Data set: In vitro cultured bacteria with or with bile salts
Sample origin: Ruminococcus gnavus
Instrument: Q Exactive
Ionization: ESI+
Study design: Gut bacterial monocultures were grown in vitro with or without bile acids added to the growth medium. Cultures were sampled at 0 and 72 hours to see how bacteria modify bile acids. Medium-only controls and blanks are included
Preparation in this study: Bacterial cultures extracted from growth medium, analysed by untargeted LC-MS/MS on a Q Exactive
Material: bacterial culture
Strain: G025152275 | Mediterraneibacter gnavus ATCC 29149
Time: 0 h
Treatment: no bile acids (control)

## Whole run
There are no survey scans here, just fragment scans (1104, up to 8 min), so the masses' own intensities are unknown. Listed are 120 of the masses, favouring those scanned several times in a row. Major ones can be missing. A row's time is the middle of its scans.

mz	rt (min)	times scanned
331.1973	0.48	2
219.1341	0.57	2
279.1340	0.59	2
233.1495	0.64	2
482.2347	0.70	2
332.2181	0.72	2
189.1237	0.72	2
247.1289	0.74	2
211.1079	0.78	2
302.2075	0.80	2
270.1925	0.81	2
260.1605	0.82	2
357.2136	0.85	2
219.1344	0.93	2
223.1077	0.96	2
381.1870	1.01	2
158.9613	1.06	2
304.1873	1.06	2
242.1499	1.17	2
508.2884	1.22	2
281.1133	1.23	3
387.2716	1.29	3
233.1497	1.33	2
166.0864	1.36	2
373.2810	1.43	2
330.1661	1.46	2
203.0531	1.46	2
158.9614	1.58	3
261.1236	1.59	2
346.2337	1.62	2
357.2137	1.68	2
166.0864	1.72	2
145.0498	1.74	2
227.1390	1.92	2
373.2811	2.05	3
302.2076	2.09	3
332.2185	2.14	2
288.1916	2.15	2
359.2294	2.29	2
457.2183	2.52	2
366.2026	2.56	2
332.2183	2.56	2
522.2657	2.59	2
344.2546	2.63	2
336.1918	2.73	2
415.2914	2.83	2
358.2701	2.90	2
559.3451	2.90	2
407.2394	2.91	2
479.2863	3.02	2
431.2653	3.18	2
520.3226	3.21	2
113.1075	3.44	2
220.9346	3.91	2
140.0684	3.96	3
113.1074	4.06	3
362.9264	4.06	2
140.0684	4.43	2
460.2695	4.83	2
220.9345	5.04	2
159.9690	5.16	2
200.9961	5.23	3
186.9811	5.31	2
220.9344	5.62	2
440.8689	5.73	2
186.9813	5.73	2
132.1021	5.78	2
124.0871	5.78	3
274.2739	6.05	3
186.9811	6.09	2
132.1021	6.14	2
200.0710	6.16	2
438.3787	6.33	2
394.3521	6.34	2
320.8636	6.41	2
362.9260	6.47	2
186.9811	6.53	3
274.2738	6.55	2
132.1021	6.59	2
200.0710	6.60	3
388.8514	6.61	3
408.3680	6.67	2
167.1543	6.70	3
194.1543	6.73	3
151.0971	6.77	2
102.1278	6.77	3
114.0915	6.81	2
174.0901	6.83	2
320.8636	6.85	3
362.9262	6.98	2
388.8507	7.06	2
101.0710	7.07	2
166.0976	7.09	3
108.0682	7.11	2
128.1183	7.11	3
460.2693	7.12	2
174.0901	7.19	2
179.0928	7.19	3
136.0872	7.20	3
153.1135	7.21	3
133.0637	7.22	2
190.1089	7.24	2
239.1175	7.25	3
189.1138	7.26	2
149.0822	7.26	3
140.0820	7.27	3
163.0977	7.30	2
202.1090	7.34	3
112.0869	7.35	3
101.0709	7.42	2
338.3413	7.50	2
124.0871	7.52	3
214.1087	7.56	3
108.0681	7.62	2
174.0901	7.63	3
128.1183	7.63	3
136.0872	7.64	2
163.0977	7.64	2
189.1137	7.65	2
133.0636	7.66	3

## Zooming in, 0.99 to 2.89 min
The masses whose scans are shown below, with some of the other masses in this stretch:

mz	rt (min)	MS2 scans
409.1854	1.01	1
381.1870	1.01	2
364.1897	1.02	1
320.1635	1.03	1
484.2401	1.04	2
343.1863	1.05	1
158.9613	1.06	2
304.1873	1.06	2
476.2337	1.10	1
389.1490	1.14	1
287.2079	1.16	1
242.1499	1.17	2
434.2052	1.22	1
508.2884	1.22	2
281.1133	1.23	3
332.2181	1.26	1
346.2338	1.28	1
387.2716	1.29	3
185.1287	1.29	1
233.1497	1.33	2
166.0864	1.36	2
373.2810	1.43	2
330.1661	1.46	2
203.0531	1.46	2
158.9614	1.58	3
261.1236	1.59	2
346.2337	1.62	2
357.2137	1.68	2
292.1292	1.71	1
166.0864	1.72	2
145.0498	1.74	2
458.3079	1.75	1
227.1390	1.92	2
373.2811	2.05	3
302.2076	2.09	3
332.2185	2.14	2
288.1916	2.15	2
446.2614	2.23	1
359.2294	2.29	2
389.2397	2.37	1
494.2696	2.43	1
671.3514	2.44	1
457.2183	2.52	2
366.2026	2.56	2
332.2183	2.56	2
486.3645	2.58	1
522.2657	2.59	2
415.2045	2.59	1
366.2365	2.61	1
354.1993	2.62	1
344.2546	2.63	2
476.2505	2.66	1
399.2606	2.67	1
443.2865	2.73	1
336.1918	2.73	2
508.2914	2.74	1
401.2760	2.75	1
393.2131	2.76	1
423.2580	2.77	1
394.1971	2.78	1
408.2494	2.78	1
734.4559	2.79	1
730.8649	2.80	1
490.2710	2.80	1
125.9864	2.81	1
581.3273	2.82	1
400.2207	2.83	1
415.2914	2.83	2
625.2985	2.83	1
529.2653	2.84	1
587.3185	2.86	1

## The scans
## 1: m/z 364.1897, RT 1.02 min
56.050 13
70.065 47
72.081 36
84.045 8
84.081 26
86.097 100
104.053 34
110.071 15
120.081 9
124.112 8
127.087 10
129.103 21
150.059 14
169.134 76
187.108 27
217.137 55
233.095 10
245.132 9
Tentatively Leu-Thr-Met, CSCCC(NC(=O)C(NC(=O)C(N)CC(C)C)C(C)O)C(=O)O or a related isomer (C15H29N3O5S, [M+H]+). Confidence 0.51.
Assigned peaks:
  56.050 C3H6N+
  70.065 C4H8N+
  72.081 C4H10N+
  84.045 C4H6NO+
  84.081 C5H10N+
  86.097 C5H12N+
  104.053 C4H10NS+
  110.071 C5H8N3+
  120.081 C8H10N+
  124.112 C8H14N+
  127.087 C6H11N2O+
  150.059 C5H12NO2S+
  169.134 C9H17N2O+
  187.108 C8H15N2O3+
  217.137 C10H21N2OS+
  233.095 C9H17N2O3S+
  245.132 C11H21N2O2S+

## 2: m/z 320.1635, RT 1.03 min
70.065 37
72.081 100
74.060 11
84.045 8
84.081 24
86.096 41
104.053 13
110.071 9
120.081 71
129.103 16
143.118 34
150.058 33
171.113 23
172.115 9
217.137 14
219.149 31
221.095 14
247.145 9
Likely formula C13H25N3O4S ([M+H]+, ion C13H26N3O4S+). Confidence 1.00.
Candidates for C13H25N3O4S [M+H]+, with the chance of each:
  Val-Ala-Met, CSCCC(NC(=O)C(C)NC(=O)C(N)C(C)C)C(=O)O 28%
  none of these 72%
Assigned peaks:
  70.065 C4H8N+
  72.081 C4H10N+
  74.060 C3H8NO+
  84.045 C4H6NO+
  84.081 C5H10N+
  86.096 C5H12N+
  104.053 C4H10NS+
  110.071 C5H8N3+
  120.081 C8H10N+
  143.118 C7H15N2O+
  150.058 C5H12NO2S+
  171.113 C8H15N2O2+
  217.137 C10H21N2OS+
  219.149 C13H19N2O+
  221.095 C8H17N2O3S+ loss of C5H9NO

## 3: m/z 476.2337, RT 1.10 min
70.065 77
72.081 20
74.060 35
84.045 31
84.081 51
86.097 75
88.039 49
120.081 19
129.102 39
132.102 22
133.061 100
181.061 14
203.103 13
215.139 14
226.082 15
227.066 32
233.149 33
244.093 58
Likely formula C19H33N5O9 ([M+H]+, ion C19H34N5O9+). Confidence 0.89.
Assigned peaks:
  70.065 C4H8N+
  72.081 C4H10N+
  74.060 C3H8NO+
  84.045 C4H6NO+
  84.081 C5H10N+
  86.097 C5H12N+
  88.039 C3H6NO2+
  120.081 C8H10N+
  132.102 C6H14NO2+
  133.061 C4H9N2O3+
  181.061 C8H9N2O3+
  203.103 C8H15N2O4+
  215.139 C10H19N2O3+
  226.082 C9H12N3O4+
  227.066 C9H11N2O5+
  233.149 C10H21N2O4+
  244.093 C9H14N3O5+

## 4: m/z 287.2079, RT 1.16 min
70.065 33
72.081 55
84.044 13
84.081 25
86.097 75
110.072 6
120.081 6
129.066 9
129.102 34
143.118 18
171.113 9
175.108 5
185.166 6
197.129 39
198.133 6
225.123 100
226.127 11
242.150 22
Mass differences fit C2H7N to 242.150. Candidate ion formulas, none certain: C13H27N4O3+ 0.87. If right, neutral C13H26N4O3, [M+H]+. If C13H27N4O3+: fragment formulas: 242.150 C11H20N3O3+, 197.129 C10H17N2O2+, 185.166 C10H21N2O+, 175.108 C7H15N2O3+, 171.113 C8H15N2O2+, 143.118 C7H15N2O+, 129.066 C5H9N2O2+, 120.081 C8H10N+, 110.072 C5H8N3+, 86.097 C5H12N+, 84.081 C5H10N+, 84.044 C4H6NO+, 72.081 C4H10N+, 70.065 C4H8N+. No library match.

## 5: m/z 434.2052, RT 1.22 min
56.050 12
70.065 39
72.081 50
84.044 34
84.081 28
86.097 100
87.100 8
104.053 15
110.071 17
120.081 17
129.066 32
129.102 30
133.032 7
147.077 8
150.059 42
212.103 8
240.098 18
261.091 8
Small ions: 147.077 C5H11N2O3+, 129.066 C5H9N2O2+, 120.081 C8H10N+, 110.071 C5H8N3+, 86.097 C5H12N+, 84.081 C5H10N+, 84.044 C4H6NO+, 72.081 C4H10N+, 70.065 C4H8N+, 56.050 C3H6N+. Often a marker: 120.081 (phenylalanine immonium), 110.071 (histidine immonium), 86.097 (leucine or isoleucine immonium); isomers are possible. No confident formula. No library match.

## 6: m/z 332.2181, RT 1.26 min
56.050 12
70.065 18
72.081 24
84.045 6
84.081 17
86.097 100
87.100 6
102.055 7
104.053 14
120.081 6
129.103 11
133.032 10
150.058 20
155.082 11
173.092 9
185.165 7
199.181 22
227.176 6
Tentatively Leu-Ser-Ile, CCC(C)C(NC(=O)C(CO)NC(=O)C(N)CC(C)C)C(=O)O or a related isomer (C15H29N3O5, [M+H]+). Confidence 0.51.
Assigned peaks:
  56.050 C3H6N+
  70.065 C4H8N+
  72.081 C4H10N+
  84.045 C4H6NO+
  84.081 C5H10N+
  86.097 C5H12N+
  102.055 C4H8NO2+
  120.081 C8H10N+
  155.082 C7H11N2O2+
  173.092 C7H13N2O3+
  185.165 C10H21N2O+
  199.181 C11H23N2O+
  227.176 C12H23N2O2+

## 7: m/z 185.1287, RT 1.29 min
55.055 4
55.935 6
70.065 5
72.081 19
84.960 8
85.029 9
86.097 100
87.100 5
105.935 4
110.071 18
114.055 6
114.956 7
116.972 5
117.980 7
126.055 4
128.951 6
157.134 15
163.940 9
Likely formula C9H16N2O2 ([M+H]+, ion C9H17N2O2+). Confidence 0.82.
Assigned peaks:
  70.065 C4H8N+
  72.081 C4H10N+
  85.029 C4H5O2+
  86.097 C5H12N+ loss of C4H5NO2
  114.055 C5H8NO2+ loss of C4H9N
  157.134 C8H17N2O+ loss of CO

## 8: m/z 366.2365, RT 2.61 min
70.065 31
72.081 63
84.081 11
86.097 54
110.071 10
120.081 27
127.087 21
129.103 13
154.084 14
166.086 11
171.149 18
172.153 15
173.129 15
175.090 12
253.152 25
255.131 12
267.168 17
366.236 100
Likely formula C17H33N3O4 ([M+Na]+, ion C17H33N3NaO4+). Confidence 0.91.
Assigned peaks:
  70.065 C4H8N+
  72.081 C4H10N+
  84.081 C5H10N+
  86.097 C5H12N+
  110.071 C5H8N3+
  120.081 C8H10N+
  127.087 C6H11N2O+
  154.084 C6H13NNaO2+
  166.086 C9H12NO2+
  171.149 C9H19N2O+
  173.129 C8H17N2O2+
  253.152 C11H22N2NaO3+
  255.131 C10H20N2NaO4+
  267.168 C12H24N2NaO3+ loss of C5H9NO
  366.236 precursor

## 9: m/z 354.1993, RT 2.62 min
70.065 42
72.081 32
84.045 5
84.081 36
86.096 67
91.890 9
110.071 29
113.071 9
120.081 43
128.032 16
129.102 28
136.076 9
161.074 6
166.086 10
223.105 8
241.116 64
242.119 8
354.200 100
Likely formula C15H29N3O5 ([M+Na]+, ion C15H29N3NaO5+). Confidence 0.91.
Assigned peaks:
  70.065 C4H8N+
  72.081 C4H10N+
  84.045 C4H6NO+
  84.081 C5H10N+
  86.096 C5H12N+
  110.071 C5H8N3+
  113.071 C5H9N2O+
  120.081 C8H10N+
  128.032 C3H7NNaO3+
  136.076 C8H10NO+
  166.086 C9H12NO2+
  223.105 C9H16N2NaO3+
  241.116 C9H18N2NaO4+
  354.200 precursor

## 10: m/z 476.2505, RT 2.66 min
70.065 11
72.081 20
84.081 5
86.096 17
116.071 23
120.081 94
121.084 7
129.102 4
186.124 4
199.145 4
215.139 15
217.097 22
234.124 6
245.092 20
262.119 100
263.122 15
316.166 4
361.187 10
Likely formula C23H33N5O6 ([M+H]+, ion C23H34N5O6+). Confidence 1.00. Likely class: Carboxylic acids and derivatives.
Candidates for C23H33N5O6 [M+H]+, with the chance of each:
  CC(C)C(NC(=O)C(CC(N)=O)NC(=O)C(N)Cc1ccccc1)C(=O)N1CCCC1C(=O)O (in silico) 21%
  none of these 79%
Assigned peaks:
  70.065 C4H8N+
  72.081 C4H10N+
  84.081 C5H10N+
  86.096 C5H12N+
  116.071 C5H10NO2+
  120.081 C8H10N+
  186.124 C8H16N3O2+
  215.139 C10H19N2O3+
  217.097 C12H13N2O2+
  234.124 C12H16N3O2+
  245.092 C13H13N2O3+
  262.119 C13H16N3O3+
  361.187 C18H25N4O4+

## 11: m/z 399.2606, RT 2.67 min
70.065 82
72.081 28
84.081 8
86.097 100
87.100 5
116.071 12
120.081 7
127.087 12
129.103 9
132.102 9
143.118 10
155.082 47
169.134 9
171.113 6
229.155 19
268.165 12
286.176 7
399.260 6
Likely formula C19H34N4O5 ([M+H]+, ion C19H35N4O5+). Confidence 1.00. Likely class: Polypeptides.
Assigned peaks:
  70.065 C4H8N+
  72.081 C4H10N+
  84.081 C5H10N+
  86.097 C5H12N+
  116.071 C5H10NO2+
  120.081 C8H10N+
  127.087 C6H11N2O+
  132.102 C6H14NO2+
  143.118 C7H15N2O+
  155.082 C7H11N2O2+
  169.134 C9H17N2O+
  171.113 C8H15N2O2+
  229.155 C11H21N2O3+
  268.165 C13H22N3O3+
  286.176 C13H24N3O4+
  399.260 precursor

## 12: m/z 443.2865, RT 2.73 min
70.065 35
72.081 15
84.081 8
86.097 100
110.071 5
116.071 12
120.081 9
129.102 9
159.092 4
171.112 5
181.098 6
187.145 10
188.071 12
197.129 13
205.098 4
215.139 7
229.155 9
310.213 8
Likely formula C21H38N4O6 ([M+H]+, ion C21H39N4O6+). Confidence 0.98.
Assigned peaks:
  70.065 C4H8N+
  72.081 C4H10N+
  84.081 C5H10N+
  86.097 C5H12N+
  110.071 C5H8N3+
  116.071 C5H10NO2+
  120.081 C8H10N+
  159.092 C10H11N2+
  171.112 C8H15N2O2+
  181.098 C9H13N2O2+
  187.145 C9H19N2O2+
  188.071 C11H10NO2+
  197.129 C10H17N2O2+
  205.098 C11H13N2O2+
  215.139 C10H19N2O3+
  229.155 C11H21N2O3+
  310.213 C16H28N3O3+

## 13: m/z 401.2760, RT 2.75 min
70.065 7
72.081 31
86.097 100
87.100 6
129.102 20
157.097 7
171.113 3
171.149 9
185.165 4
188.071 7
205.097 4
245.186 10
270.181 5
Likely formula C19H36N4O5 ([M+H]+, ion C19H37N4O5+). Confidence 0.98.
Assigned peaks:
  70.065 C4H8N+
  72.081 C4H10N+
  86.097 C5H12N+
  157.097 C7H13N2O2+
  171.149 C9H19N2O+
  188.071 C11H10NO2+
  205.097 C11H13N2O2+
  245.186 C12H25N2O3+
  270.181 C13H24N3O3+

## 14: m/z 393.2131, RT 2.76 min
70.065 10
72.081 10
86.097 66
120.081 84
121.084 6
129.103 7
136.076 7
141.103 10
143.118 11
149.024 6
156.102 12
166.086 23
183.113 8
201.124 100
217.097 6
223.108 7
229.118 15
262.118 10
Tentatively Asn-Ile-Phe, CCC(C)C(NC(=O)C(N)CC(N)=O)C(=O)NC(Cc1ccccc1)C(=O)O or a related isomer (C19H28N4O5, [M+H]+). Confidence 0.51.
Assigned peaks:
  70.065 C4H8N+
  72.081 C4H10N+
  86.097 C5H12N+
  120.081 C8H10N+
  136.076 C8H10NO+
  141.103 C7H13N2O+
  143.118 C7H15N2O+
  149.024 C8H5O3+
  156.102 C8H14NO2+
  166.086 C9H12NO2+
  183.113 C9H15N2O2+
  201.124 C9H17N2O3+
  217.097 C12H13N2O2+
  223.108 C11H15N2O3+
  229.118 C10H17N2O4+
  262.118 C13H16N3O3+

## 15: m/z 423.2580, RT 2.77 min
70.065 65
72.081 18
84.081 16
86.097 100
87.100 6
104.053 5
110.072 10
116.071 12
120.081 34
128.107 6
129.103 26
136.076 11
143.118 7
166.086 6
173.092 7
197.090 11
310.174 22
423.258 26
Comes out with scan 13, and the two masses fit one molecule, C19H36N4O5, as [M+H]+ there and [M+Na]+ here. That would make the ion C19H36N4NaO5+.
Assigned peaks:
  70.065 C4H8N+
  72.081 C4H10N+
  84.081 C5H10N+
  86.097 C5H12N+
  110.072 C5H8N3+
  116.071 C5H10NO2+
  120.081 C8H10N+
  128.107 C7H14NO+
  136.076 C8H10NO+
  143.118 C7H15N2O+
  166.086 C9H12NO2+
  173.092 C7H13N2O3+
  197.090 C7H14N2NaO3+
  310.174 C13H25N3NaO4+
  423.258 precursor

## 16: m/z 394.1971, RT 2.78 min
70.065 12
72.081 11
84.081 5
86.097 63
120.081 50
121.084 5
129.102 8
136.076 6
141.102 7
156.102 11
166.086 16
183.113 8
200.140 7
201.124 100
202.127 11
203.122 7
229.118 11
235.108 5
Likely formula C19H27N3O6 ([M+H]+, ion C19H28N3O6+). Confidence 0.96.
Candidates for C19H27N3O6 [M+H]+, with the chance of each:
  Asp-Ile-Phe, CCC(C)C(NC(=O)C(N)CC(=O)O)C(=O)NC(Cc1ccccc1)C(=O)O 52%
  Asp-Leu-Phe, CC(C)CC(NC(=O)C(N)CC(=O)O)C(=O)NC(Cc1ccccc1)C(=O)O 7%
  none of these 41%
Assigned peaks:
  70.065 C4H8N+
  72.081 C4H10N+
  84.081 C5H10N+
  86.097 C5H12N+
  120.081 C8H10N+
  136.076 C8H10NO+
  141.102 C7H13N2O+
  156.102 C8H14NO2+
  166.086 C9H12NO2+
  183.113 C9H15N2O2+
  200.140 C9H18N3O2+
  201.124 C9H17N2O3+
  229.118 C10H17N2O4+
  235.108 C12H15N2O3+

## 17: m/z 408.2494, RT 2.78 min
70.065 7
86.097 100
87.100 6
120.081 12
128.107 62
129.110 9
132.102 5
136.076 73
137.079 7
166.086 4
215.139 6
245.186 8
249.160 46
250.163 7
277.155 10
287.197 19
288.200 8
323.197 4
Tentatively Tyr-Leu-Ile, CCC(C)C(NC(=O)C(CC(C)C)NC(=O)C(N)Cc1ccc(O)cc1)C(=O)O or a related isomer (C21H33N3O5, [M+H]+). Confidence 0.51.
Assigned peaks:
  70.065 C4H8N+
  86.097 C5H12N+
  120.081 C8H10N+
  128.107 C7H14NO+
  132.102 C6H14NO2+
  136.076 C8H10NO+
  215.139 C10H19N2O3+
  245.186 C12H25N2O3+
  249.160 C14H21N2O2+
  277.155 C15H21N2O3+
  287.197 C14H27N2O4+
  323.197 C17H27N2O4+ loss of C4H7NO

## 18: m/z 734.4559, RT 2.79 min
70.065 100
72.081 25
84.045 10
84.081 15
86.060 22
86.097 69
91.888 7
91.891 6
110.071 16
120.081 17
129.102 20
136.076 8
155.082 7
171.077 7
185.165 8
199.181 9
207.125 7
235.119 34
Small ions: 171.077 C7H11N2O3+, 155.082 C7H11N2O2+, 136.076 C8H10NO+, 120.081 C8H10N+, 110.071 C5H8N3+, 86.097 C5H12N+, 86.060 C4H8NO+, 84.081 C5H10N+, 84.045 C4H6NO+, 72.081 C4H10N+, 70.065 C4H8N+. Often a marker: 120.081 (phenylalanine immonium), 110.071 (histidine immonium), 86.097 (leucine or isoleucine immonium); isomers are possible. No confident formula. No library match.

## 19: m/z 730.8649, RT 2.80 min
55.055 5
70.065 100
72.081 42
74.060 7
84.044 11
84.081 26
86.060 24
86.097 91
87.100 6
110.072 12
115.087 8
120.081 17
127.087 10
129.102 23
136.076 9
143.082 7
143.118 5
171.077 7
Small ions: 171.077 C7H11N2O3+, 143.118 C7H15N2O+, 143.082 C6H11N2O2+, 136.076 C8H10NO+, 127.087 C6H11N2O+, 120.081 C8H10N+, 115.087 C5H11N2O+, 110.072 C5H8N3+, 86.097 C5H12N+, 86.060 C4H8NO+, 84.081 C5H10N+, 84.044 C4H6NO+, 74.060 C3H8NO+, 72.081 C4H10N+, 70.065 C4H8N+, 55.055 C4H7+. Often a marker: 120.081 (phenylalanine immonium), 86.097 (leucine or isoleucine immonium), 84.081 (lysine or pipecolate immonium); isomers are possible. No confident formula. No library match.

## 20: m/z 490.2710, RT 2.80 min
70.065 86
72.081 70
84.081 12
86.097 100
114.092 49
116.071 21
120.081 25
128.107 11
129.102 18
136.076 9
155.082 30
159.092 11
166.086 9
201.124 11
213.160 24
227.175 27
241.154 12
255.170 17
Small ions: 159.092 C10H11N2+, 155.082 C7H11N2O2+, 136.076 C8H10NO+, 128.107 C7H14NO+, 120.081 C8H10N+, 116.071 C5H10NO2+, 114.092 C6H12NO+, 86.097 C5H12N+, 84.081 C5H10N+, 72.081 C4H10N+, 70.065 C4H8N+. Often a marker: 120.081 (phenylalanine immonium), 86.097 (leucine or isoleucine immonium), 70.065 (proline immonium); isomers are possible. No confident formula. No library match.

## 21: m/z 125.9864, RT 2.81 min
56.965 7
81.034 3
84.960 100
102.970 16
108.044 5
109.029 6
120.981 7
Probably not a sample metabolite as such: calcium adduct ion, CaC3H4NO2+. Confidence 0.65.

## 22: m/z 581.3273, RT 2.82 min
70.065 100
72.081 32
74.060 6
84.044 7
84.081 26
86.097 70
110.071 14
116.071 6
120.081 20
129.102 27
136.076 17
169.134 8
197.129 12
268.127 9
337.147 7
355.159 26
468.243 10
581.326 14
Likely formula C25H46N6O8 ([M+Na]+, ion C25H46N6NaO8+). Confidence 0.93. Likely class: Carboxylic acids and derivatives. This ion alone may not settle the call.
Assigned peaks:
  70.065 C4H8N+
  72.081 C4H10N+
  74.060 C3H8NO+
  84.044 C4H6NO+
  84.081 C5H10N+
  86.097 C5H12N+
  110.071 C5H8N3+
  116.071 C5H10NO2+
  120.081 C8H10N+
  136.076 C8H10NO+
  169.134 C9H17N2O+
  197.129 C10H17N2O2+
  268.127 C10H19N3NaO4+
  468.243 C19H35N5NaO7+
  581.326 precursor

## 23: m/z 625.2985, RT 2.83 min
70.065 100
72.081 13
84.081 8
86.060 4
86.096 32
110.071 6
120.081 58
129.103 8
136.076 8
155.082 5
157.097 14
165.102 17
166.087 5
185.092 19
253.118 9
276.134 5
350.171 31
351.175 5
Tentatively NC(=O)CCC(NC(=O)C(N)Cc1ccccc1)C(=O)N1CCCC1C(=O)NC(CO)C(=O)NC(Cc1ccccc1)C(=O)O or a related isomer (C31H40N6O8, [M+H]+). Confidence 0.59. Likely class: Carboxylic acids and derivatives.
Assigned peaks:
  70.065 C4H8N+
  72.081 C4H10N+
  84.081 C5H10N+
  86.060 C4H8NO+
  86.096 C5H12N+
  110.071 C5H8N3+
  120.081 C8H10N+
  136.076 C8H10NO+
  155.082 C7H11N2O2+
  157.097 C7H13N2O2+
  165.102 C9H13N2O+
  166.087 C9H12NO2+
  185.092 C8H13N2O3+
  276.134 C14H18N3O3+
  350.171 C17H24N3O5+

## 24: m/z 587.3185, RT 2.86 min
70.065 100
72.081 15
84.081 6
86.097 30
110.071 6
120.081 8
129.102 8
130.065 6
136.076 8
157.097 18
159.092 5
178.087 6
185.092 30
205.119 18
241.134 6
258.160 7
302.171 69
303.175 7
Composition C29H43N6O7+; not identified further. Confidence 0.98.
Assigned peaks:
  70.065 C4H8N+
  72.081 C4H10N+
  84.081 C5H10N+
  86.097 C5H12N+
  110.071 C5H8N3+
  120.081 C8H10N+
  130.065 C9H8N+
  136.076 C8H10NO+
  157.097 C7H13N2O2+
  159.092 C10H11N2+
  178.087 C10H12NO2+
  185.092 C8H13N2O3+
  205.119 C8H17N2O4+
  241.134 C15H17N2O+
  258.160 C15H20N3O+
  302.171 C13H24N3O5+

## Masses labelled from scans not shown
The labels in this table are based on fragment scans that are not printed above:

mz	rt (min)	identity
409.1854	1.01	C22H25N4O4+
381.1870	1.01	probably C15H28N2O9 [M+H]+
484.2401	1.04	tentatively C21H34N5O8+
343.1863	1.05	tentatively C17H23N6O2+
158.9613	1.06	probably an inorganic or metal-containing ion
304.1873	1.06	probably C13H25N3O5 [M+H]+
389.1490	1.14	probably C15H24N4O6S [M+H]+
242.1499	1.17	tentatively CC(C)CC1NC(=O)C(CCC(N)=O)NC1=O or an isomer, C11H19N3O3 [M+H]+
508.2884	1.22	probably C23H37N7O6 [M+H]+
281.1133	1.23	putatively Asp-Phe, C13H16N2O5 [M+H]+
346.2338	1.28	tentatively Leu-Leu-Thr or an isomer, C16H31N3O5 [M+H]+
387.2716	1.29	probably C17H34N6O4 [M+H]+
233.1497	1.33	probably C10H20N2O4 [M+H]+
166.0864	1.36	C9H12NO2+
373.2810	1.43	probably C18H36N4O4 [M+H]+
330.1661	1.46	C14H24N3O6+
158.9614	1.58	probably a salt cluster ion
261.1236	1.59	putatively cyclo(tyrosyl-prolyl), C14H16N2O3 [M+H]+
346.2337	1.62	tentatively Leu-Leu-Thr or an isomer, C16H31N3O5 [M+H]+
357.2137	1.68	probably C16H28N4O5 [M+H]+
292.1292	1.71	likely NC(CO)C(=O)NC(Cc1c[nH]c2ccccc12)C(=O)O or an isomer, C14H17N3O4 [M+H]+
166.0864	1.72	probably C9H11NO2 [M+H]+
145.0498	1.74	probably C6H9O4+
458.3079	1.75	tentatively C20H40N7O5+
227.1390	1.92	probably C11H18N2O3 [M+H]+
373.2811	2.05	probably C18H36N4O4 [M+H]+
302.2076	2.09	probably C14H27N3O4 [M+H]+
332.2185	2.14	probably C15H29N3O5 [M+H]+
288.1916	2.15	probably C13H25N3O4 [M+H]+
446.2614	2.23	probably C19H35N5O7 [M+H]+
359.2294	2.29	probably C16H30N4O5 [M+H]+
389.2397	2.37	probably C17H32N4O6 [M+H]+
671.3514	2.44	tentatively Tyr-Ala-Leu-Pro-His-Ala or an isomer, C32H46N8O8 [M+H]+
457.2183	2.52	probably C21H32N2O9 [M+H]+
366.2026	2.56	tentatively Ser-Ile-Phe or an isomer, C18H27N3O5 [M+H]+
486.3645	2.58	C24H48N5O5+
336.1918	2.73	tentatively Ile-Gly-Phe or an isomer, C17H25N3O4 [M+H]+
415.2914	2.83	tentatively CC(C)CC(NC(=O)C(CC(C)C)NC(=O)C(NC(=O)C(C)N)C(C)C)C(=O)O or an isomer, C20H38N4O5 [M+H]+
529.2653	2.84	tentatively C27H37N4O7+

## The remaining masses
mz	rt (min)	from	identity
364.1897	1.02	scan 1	tentatively Leu-Thr-Met or an isomer, C15H29N3O5S [M+H]+
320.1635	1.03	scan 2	probably C13H25N3O4S [M+H]+
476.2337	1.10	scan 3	probably C19H33N5O9 [M+H]+
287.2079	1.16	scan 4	unlabelled
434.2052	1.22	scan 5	unlabelled
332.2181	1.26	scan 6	tentatively Leu-Ser-Ile or an isomer, C15H29N3O5 [M+H]+
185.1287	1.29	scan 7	probably C9H16N2O2 [M+H]+
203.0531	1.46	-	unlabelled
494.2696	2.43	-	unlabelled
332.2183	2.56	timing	probably [M+H]+ of the molecule that gives 354.1993 (C15H29N3O5)
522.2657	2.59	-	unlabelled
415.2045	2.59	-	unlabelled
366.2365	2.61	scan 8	probably C17H33N3O4 [M+Na]+
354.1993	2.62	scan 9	probably C15H29N3O5 [M+Na]+
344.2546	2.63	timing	probably [M+H]+ of the molecule that gives 366.2365 (C17H33N3O4)
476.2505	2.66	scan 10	probably C23H33N5O6 [M+H]+
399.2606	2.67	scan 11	probably C19H34N4O5 [M+H]+
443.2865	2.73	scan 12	probably C21H38N4O6 [M+H]+
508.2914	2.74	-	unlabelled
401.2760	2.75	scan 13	probably C19H36N4O5 [M+H]+
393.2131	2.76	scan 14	tentatively Asn-Ile-Phe or an isomer, C19H28N4O5 [M+H]+
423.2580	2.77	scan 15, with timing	probably [M+Na]+ of the molecule that gives 401.2760 (C19H36N4O5)
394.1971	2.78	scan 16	probably C19H27N3O6 [M+H]+
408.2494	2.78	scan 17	tentatively Tyr-Leu-Ile or an isomer, C21H33N3O5 [M+H]+
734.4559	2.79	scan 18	unlabelled
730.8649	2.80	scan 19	unlabelled
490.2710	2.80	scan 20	unlabelled
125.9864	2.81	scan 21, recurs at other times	probably a calcium adduct ion (perhaps background, or a peak's tail)
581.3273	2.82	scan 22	probably C25H46N6O8 [M+Na]+
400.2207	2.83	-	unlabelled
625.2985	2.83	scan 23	tentatively NC(=O)CCC(NC(=O)C(N)Cc1ccccc1)C(=O)N1CCCC1C(=O)NC(CO)C(=O)NC(Cc1ccccc1)C(=O)O or an isomer, C31H40N6O8 [M+H]+
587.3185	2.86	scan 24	C29H43N6O7+

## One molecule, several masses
- At 2.61 min, 2 masses probably come from one molecule, C17H33N3O4: 366.2365 [M+Na]+ and 344.2546 [M+H]+.
- At 2.62 min, 2 masses probably come from one molecule, C15H29N3O5: 354.1993 [M+Na]+ and 332.2183 [M+H]+.
- At 2.75 min, 2 masses probably come from one molecule, C19H36N4O5: 401.2760 [M+H]+ and 423.2580 [M+Na]+.